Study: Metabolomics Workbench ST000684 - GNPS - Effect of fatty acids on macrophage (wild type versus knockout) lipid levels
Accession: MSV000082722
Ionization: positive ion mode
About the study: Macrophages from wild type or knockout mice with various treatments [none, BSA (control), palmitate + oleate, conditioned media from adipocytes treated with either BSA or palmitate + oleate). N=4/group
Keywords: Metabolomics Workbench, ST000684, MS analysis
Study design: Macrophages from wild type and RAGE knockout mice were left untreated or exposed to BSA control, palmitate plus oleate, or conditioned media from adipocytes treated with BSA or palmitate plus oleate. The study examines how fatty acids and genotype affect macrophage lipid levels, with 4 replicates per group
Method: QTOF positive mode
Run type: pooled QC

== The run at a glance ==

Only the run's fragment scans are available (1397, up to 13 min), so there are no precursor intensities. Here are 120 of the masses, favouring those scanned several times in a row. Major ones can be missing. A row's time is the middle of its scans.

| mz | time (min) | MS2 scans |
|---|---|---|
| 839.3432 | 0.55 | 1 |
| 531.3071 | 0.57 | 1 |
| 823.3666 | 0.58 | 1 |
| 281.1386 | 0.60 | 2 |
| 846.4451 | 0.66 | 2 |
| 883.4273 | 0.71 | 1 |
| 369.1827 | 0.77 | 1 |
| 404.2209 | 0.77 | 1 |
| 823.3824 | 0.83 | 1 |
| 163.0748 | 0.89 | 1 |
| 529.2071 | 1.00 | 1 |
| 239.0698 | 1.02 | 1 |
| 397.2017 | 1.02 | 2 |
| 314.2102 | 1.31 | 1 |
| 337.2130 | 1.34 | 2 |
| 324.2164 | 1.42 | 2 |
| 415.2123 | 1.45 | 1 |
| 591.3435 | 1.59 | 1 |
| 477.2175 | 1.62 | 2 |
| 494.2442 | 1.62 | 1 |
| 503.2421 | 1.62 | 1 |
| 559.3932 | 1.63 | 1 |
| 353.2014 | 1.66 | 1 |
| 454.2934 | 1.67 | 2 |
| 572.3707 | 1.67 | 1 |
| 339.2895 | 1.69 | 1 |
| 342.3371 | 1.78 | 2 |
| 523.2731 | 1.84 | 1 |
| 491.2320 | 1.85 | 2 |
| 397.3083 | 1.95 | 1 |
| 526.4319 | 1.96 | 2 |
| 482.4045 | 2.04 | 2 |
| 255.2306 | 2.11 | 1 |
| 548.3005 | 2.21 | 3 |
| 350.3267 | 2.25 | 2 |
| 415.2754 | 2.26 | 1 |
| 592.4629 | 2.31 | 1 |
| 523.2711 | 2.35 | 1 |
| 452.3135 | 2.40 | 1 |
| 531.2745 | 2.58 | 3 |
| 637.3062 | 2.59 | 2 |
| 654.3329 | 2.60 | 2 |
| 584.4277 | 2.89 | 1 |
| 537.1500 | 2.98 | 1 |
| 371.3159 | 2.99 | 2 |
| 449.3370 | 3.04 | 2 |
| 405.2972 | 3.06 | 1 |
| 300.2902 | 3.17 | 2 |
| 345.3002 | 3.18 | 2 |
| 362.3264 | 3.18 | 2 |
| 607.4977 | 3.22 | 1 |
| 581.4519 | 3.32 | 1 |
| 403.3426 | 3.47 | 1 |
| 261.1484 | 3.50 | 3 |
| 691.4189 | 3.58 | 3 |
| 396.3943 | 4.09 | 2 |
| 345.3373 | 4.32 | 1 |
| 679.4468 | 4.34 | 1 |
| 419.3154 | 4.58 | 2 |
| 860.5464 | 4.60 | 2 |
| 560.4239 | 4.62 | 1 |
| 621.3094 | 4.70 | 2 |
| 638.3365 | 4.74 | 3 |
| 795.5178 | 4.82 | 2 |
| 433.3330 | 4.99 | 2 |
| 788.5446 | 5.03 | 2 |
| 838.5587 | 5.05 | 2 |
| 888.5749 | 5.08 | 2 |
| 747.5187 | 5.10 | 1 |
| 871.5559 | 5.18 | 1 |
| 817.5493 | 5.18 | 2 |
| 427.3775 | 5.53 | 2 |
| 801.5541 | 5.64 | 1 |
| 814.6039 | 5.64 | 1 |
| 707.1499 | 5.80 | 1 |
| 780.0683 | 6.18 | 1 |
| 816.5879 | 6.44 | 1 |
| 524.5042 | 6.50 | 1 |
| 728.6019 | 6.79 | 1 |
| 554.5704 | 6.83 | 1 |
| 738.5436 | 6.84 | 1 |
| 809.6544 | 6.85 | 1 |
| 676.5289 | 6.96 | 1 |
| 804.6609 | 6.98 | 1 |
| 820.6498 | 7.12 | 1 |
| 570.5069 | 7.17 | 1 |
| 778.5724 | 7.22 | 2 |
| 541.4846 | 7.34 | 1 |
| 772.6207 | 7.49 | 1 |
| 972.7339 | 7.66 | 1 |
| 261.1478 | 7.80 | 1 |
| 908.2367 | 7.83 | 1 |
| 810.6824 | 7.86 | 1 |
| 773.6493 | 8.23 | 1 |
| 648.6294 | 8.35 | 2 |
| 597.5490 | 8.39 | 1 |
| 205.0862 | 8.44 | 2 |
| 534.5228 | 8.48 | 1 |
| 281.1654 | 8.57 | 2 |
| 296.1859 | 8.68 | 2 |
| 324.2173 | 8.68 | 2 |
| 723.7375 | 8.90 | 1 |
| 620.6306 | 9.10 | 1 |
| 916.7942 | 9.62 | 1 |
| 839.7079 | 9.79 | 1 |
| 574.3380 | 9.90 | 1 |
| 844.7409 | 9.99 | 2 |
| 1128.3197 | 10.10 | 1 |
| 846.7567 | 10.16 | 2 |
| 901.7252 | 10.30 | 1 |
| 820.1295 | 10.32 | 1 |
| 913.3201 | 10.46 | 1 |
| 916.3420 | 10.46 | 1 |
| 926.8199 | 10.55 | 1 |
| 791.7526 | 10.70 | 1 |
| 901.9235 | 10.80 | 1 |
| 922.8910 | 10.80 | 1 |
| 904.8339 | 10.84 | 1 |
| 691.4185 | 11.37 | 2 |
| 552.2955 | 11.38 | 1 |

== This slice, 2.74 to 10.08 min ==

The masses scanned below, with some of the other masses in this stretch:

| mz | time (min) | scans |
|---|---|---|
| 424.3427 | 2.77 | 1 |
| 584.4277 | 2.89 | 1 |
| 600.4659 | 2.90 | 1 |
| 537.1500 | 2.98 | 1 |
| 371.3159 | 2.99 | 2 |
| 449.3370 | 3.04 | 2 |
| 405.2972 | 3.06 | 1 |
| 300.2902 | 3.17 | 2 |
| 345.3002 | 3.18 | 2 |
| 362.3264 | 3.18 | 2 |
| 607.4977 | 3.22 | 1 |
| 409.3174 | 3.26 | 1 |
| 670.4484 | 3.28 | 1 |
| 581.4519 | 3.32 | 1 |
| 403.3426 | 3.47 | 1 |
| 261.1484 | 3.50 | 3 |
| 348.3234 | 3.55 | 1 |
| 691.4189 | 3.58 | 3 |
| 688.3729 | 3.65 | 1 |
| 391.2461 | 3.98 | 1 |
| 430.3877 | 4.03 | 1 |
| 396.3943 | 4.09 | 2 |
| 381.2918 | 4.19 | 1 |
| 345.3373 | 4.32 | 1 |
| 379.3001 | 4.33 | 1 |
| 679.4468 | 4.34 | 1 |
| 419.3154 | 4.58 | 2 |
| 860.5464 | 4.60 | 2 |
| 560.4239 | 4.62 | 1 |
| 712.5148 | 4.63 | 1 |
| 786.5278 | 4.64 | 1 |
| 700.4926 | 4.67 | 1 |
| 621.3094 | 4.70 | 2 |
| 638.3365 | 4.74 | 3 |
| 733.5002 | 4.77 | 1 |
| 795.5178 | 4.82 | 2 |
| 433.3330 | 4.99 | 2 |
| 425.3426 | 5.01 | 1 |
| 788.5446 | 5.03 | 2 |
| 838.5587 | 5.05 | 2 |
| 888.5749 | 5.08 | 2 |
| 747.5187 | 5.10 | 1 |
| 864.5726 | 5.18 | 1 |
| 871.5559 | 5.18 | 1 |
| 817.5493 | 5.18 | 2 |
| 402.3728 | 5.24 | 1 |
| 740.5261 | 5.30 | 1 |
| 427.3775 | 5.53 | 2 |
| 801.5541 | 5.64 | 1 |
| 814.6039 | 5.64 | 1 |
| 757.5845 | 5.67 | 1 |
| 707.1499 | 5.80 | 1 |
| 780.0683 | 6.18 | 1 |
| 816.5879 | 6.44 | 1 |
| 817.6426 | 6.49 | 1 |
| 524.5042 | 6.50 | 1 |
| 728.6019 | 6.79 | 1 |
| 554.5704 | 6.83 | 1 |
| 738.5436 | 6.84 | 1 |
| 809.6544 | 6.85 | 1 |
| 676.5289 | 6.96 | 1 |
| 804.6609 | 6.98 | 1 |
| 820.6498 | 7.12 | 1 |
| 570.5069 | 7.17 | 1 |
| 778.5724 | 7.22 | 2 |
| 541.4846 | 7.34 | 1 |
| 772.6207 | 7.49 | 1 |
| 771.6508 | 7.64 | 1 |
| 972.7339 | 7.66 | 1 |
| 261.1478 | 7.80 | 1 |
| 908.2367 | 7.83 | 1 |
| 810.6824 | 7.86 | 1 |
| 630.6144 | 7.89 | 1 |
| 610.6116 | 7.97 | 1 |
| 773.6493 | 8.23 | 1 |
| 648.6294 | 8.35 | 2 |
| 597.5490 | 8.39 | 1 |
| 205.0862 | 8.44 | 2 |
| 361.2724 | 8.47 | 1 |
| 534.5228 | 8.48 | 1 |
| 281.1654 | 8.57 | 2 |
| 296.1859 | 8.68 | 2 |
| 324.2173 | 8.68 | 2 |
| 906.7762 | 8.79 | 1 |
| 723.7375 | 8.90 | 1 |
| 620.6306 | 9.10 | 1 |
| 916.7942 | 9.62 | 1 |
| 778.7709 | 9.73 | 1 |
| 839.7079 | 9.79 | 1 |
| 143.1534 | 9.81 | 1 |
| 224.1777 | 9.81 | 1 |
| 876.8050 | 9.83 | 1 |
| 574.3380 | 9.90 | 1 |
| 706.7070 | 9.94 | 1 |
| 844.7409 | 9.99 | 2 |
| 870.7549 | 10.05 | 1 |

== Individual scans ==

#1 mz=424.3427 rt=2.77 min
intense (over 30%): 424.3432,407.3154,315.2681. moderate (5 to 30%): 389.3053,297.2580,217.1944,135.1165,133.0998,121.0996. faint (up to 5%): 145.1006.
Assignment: The ion is C25H46NO4+. Confidence 0.99.
Peak formulas, by exact mass: 135.1165 C10H15+; 145.1006 C11H13+; 217.1944 C16H25+; 297.2580 C22H33+; 315.2681 C22H35O+; 389.3053 C25H41O3+ loss of H2O + NH3; 407.3154 C25H43O4+ loss of NH3; 424.3432 precursor

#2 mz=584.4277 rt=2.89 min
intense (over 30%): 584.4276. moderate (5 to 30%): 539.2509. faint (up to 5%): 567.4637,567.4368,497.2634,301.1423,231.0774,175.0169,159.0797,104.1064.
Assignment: Small ions: 104.1064 C5H14NO+. Commonly read as 104.1064 (choline), though other structures fit. Formula: undetermined. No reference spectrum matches.

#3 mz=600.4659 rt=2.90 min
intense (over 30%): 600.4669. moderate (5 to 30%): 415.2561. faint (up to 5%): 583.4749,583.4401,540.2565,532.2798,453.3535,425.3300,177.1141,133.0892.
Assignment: Tentative composition C30H66NO10+. Confidence 0.89.
Peak formulas, by exact mass: 177.1141 C11H15NO+•; 415.2561 C18H39O10+ loss of C12H27N; 583.4401 C30H63O10+ loss of NH3; 600.4669 precursor

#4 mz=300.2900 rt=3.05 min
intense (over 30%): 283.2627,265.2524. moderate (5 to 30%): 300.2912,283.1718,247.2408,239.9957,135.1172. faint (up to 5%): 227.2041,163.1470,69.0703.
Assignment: The ion is C18H38NO2+. Confidence 1.00.
Peak formulas, by exact mass: 69.0703 C5H9+; 135.1172 C10H15+; 247.2408 C18H31+ loss of 2 H2O + NH3; 265.2524 C18H33O+ loss of H2O + NH3; 283.2627 C18H35O2+ loss of NH3; 300.2912 precursor

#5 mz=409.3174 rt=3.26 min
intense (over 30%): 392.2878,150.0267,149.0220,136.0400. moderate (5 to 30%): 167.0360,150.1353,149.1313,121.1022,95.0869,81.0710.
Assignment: Small ions: 121.1022 C9H13+. Formula: undetermined. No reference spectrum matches.

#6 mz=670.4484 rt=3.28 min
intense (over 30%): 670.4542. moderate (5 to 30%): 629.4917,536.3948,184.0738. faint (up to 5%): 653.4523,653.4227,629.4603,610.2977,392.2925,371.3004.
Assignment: phosphatidylcholine; PC 28:4; C36H64NO8P; [M+H]+.
Peak formulas, by exact mass: 184.0738 C5H15NO4P+; 392.2925 C20H43NO4P+

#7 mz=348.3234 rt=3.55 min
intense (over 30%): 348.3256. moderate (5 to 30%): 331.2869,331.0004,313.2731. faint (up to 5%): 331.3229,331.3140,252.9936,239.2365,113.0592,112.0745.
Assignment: Tentative composition C23H42NO+.

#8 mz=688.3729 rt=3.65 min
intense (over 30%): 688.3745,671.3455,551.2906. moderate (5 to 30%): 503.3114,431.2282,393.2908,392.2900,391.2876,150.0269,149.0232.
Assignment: Precursor loses NH3 to 671.3455. Formula: undetermined. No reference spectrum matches.

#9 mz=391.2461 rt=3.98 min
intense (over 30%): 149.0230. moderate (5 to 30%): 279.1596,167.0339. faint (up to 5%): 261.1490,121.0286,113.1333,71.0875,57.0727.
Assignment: Ranked ion formulas (unconfirmed): C23H35O5+ 0.31. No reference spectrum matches.

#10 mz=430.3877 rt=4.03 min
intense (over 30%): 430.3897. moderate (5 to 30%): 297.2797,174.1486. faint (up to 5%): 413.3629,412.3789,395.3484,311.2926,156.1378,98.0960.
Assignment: The ion is C25H52NO4+. Confidence 1.00.
Peak formulas, by exact mass: 98.0960 C6H12N+; 156.1378 C9H18NO+; 174.1486 C9H20NO2+; 297.2797 C19H37O2+ loss of C6H15NO2; 412.3789 C25H50NO3+ loss of H2O; 413.3629 C25H49O4+ loss of NH3; 430.3897 precursor

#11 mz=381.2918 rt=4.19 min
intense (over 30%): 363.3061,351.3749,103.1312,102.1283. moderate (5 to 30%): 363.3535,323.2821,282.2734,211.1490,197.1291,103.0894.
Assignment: Small ions: 102.1283 C6H16N+. Formula: undetermined. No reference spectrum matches.

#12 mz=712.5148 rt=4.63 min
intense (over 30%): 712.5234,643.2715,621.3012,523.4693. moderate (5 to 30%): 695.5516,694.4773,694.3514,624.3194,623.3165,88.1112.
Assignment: Precursor ion composition C36H75NO10P+; no structure assigned.
Peak formulas, by exact mass: 88.1112 C5H14N+; 523.4693 C33H63O4+

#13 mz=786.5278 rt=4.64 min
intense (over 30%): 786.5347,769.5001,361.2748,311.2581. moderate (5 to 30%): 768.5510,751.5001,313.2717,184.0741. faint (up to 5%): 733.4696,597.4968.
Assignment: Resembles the [M+NH4]+ spectrum of BMP 38:5 (m/z 814.5593); the precursor differs by -C2H4. That gives C42H73O10P ([M+NH4]+). Treat the relationship as a lead only.
Peak formulas, by exact mass: 184.0741 C5H15NO4P+; 311.2581 C19H35O3+; 361.2748 C23H37O3+; 786.5347 precursor

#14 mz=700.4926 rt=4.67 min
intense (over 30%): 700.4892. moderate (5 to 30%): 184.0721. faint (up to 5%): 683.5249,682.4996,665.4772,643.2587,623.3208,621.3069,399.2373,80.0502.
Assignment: [M+H]+ of PC 30:3, C38H70NO8P (rule-based lipid annotation). Only the total of carbons and double bonds is known.
Peak formulas, by exact mass: 80.0502 C5H6N+; 700.4892 precursor

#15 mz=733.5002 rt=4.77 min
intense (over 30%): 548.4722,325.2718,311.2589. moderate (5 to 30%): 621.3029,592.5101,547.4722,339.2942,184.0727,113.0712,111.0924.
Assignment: Likely formula C39H73O10P ([M+H]+, ion C39H74O10P+). Confidence 0.90. Class: Glycerophospholipids.
Peak formulas, by exact mass: 311.2589 C19H35O3+; 325.2718 C20H37O3+; 547.4722 C35H63O4+ loss of C4H11O6P; 592.5101 C37H68O5+•

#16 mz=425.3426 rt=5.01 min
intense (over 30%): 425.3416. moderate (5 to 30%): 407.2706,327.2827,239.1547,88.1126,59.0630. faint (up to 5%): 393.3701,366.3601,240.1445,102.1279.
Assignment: Small ions: 102.1279 C6H16N+, 88.1126 C5H14N+. Formula: undetermined. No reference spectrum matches.

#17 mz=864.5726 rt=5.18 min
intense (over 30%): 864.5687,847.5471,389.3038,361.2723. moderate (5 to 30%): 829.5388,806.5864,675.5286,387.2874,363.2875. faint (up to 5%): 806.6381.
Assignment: Tentative: BMP 20:4_22:4 (C48H79O10P, [M+NH4]+).
Peak formulas, by exact mass: 361.2723 C23H37O3+; 363.2875 C23H39O3+; 389.3038 C25H41O3+; 864.5687 precursor

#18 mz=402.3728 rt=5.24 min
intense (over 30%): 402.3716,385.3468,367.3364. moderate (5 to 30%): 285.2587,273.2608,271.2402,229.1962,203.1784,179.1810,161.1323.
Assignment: The ion is C27H48NO+. Confidence 1.00.
Peak formulas, by exact mass: 161.1323 C12H17+; 203.1784 C15H23+ loss of C12H25NO; 229.1962 C17H25+ loss of C10H23NO; 285.2587 C21H33+ loss of C6H15NO; 367.3364 C27H43+ loss of H2O + NH3; 385.3468 C27H45O+ loss of NH3; 402.3716 precursor

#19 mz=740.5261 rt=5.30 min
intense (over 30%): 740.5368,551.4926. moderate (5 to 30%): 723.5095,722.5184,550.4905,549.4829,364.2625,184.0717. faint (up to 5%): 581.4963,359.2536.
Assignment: Tentative composition C41H75NO8P+.
Peak formulas, by exact mass: 581.4963 C39H65O3+

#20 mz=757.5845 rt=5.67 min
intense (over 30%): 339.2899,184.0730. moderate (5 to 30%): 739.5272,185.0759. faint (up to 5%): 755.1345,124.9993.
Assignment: Ranked ion formulas (unconfirmed): C42H82N2O7P+ 0.20. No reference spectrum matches.

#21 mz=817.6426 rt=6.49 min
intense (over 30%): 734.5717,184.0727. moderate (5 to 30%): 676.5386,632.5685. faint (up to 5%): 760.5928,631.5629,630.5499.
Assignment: Likely formula C45H86NO8P ([M+NH4]+, ion C45H90N2O8P+). Confidence 0.82.
Peak formulas, by exact mass: 184.0727 C5H15NO4P+; 734.5717 C40H81NO8P+ loss of C5H9N

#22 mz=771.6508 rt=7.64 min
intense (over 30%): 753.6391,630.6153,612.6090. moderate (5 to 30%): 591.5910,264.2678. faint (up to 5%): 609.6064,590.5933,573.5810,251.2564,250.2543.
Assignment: Tentatively the lipid HexCer 39:1;O2 (C45H87NO8, [M+H]+). The selected precursor is its M+1 isotope peak. Confidence 0.55.

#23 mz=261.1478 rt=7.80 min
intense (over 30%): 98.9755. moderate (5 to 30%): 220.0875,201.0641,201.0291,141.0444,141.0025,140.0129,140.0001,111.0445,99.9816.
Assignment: Small ions: 111.0445 C6H7O2+. Formula: undetermined. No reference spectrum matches.

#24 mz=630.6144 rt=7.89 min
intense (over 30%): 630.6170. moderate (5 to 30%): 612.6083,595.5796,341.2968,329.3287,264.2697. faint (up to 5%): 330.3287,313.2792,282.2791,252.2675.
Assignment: Tentatively the lipid Cer 42:2;O2 (C42H81NO3, [M+H-H2O]+). This scan alone may not settle the call. Confidence 0.54.
Peak formulas, by exact mass: 252.2675 C17H34N+; 264.2697 C18H34N+; 282.2791 C18H36NO+; 330.3287 C24H42+•; 595.5796 C42H75O+ loss of H2O + NH3; 612.6083 C42H78NO+ loss of H2O; 630.6170 precursor

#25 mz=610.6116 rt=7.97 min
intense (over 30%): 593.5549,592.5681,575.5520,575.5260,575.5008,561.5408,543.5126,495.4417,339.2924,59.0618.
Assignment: Formula: undetermined. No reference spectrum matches.

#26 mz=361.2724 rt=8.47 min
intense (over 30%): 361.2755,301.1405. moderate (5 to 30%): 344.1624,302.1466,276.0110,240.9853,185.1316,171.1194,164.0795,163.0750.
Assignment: Tentative composition C23H37O3+. The call may need more than this one scan.

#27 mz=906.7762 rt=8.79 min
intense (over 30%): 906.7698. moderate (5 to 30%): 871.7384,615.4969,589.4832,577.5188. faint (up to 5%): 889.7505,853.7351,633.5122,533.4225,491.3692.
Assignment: The ion is C55H104NO8+. Confidence 0.98.
Peak formulas, by exact mass: 491.3692 C37H47+; 533.4225 C33H57O5+; 577.5188 C37H69O4+; 589.4832 C37H65O5+; 633.5122 C39H69O6+; 871.7384 C55H99O7+ loss of H2O + NH3; 889.7505 C55H101O8+ loss of NH3; 906.7698 precursor

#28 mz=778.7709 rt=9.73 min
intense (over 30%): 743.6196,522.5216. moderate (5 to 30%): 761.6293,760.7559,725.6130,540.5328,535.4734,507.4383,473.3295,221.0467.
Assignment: Tentative composition C50H100NO4+.

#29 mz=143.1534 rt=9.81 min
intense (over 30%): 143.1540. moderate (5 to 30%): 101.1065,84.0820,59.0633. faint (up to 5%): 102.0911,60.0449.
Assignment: Likely formula C8H18N2 ([M+H]+, ion C8H19N2+).

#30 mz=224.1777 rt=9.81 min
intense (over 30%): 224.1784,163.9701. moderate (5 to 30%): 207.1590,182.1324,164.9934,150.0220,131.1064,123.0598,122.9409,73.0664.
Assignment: Formula: undetermined. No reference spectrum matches.

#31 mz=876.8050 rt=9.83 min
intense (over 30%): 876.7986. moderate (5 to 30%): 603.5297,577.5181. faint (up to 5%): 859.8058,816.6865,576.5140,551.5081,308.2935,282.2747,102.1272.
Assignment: The ion is C55H106NO6+. Confidence 0.96.
Peak formulas, by exact mass: 308.2935 C20H38NO+; 576.5140 C37H68O4+•; 577.5181 C37H69O4+; 876.7986 precursor

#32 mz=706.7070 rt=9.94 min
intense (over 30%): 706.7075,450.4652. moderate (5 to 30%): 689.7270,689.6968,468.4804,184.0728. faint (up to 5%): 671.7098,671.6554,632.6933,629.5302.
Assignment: The ion is C46H92NO3+. Confidence 0.95.
Peak formulas, by exact mass: 450.4652 C30H60NO+; 468.4804 C30H62NO2+; 706.7075 precursor

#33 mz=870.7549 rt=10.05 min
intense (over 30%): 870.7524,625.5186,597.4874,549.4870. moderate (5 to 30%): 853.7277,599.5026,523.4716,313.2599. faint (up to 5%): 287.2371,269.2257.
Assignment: The ion is C55H100NO6+. Confidence 0.99.
Peak formulas, by exact mass: 269.2257 C20H29+; 287.2371 C20H31O+; 523.4716 C33H63O4+; 549.4870 C35H65O4+; 597.4874 C39H65O4+; 599.5026 C39H67O4+; 625.5186 C41H69O4+; 853.7277 C55H97O6+ loss of NH3; 870.7524 precursor

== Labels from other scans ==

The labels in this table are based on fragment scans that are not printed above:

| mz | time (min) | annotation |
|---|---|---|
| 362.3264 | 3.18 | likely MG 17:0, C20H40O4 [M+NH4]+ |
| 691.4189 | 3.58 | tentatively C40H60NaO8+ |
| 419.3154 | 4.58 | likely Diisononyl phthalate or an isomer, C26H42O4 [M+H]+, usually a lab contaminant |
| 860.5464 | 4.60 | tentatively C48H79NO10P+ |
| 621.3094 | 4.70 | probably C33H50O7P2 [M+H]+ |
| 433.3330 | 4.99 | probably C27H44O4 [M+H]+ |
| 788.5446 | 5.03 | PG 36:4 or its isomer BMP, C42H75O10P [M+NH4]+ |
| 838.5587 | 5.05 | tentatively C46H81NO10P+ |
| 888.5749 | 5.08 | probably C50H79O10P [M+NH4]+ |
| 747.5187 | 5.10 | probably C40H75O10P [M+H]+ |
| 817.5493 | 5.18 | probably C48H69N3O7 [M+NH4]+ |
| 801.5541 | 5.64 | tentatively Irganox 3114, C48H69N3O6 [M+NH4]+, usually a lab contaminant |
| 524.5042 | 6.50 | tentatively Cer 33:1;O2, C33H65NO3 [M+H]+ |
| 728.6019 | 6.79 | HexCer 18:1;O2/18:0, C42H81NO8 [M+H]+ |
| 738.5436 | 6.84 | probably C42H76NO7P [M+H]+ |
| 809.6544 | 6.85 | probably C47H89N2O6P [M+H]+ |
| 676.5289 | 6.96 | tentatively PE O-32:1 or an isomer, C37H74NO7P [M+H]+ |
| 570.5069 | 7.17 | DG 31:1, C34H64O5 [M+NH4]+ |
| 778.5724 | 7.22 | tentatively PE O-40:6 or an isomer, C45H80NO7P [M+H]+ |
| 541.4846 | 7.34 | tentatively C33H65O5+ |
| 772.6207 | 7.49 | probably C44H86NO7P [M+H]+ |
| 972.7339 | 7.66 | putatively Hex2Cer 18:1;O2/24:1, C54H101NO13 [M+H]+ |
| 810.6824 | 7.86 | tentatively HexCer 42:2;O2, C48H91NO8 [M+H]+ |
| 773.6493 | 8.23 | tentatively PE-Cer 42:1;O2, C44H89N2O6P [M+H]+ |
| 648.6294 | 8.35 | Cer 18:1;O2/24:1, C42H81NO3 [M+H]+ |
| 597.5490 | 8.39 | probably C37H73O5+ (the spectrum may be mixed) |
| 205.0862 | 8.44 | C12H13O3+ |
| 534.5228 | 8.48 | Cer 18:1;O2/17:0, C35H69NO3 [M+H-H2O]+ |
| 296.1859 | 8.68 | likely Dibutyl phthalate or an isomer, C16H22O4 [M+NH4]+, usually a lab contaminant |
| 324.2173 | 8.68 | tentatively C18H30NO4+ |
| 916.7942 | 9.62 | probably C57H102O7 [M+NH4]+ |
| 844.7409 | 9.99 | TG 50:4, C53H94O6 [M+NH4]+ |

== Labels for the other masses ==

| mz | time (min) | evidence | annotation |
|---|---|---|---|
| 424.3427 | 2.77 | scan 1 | C25H46NO4+ |
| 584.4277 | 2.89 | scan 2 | unknown |
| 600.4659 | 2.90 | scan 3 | tentatively C30H66NO10+ |
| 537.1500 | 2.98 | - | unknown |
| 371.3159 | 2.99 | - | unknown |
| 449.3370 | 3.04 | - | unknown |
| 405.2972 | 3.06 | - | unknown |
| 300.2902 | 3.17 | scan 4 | C18H38NO2+ |
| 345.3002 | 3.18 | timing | probably [M+H]+ of the molecule that gives 362.3264 (likely MG 17:0) |
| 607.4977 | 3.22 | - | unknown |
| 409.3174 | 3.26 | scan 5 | unknown |
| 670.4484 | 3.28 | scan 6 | PC 28:4, C36H64NO8P [M+H]+ |
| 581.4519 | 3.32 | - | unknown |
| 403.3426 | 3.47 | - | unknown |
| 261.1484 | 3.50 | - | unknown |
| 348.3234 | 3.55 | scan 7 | tentatively C23H42NO+ |
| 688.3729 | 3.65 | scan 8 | unknown |
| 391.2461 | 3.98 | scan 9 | unknown |
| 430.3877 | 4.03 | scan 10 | C25H52NO4+ |
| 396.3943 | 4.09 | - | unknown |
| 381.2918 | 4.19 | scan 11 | unknown |
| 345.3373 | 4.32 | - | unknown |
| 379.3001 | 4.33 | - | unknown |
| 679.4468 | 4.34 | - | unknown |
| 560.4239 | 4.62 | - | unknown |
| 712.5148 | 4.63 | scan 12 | C36H75NO10P+ |
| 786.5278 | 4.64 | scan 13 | probably C42H73O10P [M+NH4]+ |
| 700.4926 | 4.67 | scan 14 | PC 30:3, C38H70NO8P [M+H]+ |
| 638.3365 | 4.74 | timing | probably [M+NH4]+ of the molecule that gives 621.3094 (C33H50O7P2) |
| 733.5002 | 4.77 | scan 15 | probably C39H73O10P [M+H]+ |
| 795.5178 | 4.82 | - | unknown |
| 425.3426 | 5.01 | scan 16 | unknown |
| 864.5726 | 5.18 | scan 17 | tentatively BMP 20:4_22:4 or an isomer, C48H79O10P [M+NH4]+ |
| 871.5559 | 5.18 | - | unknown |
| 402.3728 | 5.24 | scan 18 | C27H48NO+ |
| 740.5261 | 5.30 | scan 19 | tentatively C41H75NO8P+ |
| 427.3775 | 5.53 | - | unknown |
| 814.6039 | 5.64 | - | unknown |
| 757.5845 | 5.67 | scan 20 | unknown |
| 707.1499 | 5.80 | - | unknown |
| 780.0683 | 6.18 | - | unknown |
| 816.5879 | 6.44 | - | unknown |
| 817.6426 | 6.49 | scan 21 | probably C45H86NO8P [M+NH4]+ |
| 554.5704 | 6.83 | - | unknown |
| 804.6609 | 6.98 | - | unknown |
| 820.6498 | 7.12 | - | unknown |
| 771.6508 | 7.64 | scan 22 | perhaps an isotope peak of C45H88NO8+ |
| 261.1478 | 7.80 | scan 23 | unknown |
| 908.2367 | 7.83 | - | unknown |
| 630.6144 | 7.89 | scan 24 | tentatively Cer 42:2;O2, C42H81NO3 [M+H-H2O]+ |
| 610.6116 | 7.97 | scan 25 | unknown |
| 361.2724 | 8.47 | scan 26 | tentatively C23H37O3+ |
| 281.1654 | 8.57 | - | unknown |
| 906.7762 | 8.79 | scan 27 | C55H104NO8+ |
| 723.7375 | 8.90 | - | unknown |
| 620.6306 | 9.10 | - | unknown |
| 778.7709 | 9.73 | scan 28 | tentatively C50H100NO4+ |
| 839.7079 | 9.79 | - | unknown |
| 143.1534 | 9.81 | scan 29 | probably C8H18N2 [M+H]+ |
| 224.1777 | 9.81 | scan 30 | unknown |
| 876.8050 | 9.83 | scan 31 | C55H106NO6+ |
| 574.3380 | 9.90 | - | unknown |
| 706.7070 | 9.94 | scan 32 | C46H92NO3+ |
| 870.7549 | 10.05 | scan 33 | C55H100NO6+ |

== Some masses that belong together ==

- At 3.18 min, 2 masses probably come from one molecule, likely MG 17:0 (C20H40O4): 362.3264 [M+NH4]+ and 345.3002 [M+H]+.
- At 4.70 min, 2 masses probably come from one molecule, C33H50O7P2: 621.3094 [M+H]+ and 638.3365 [M+NH4]+.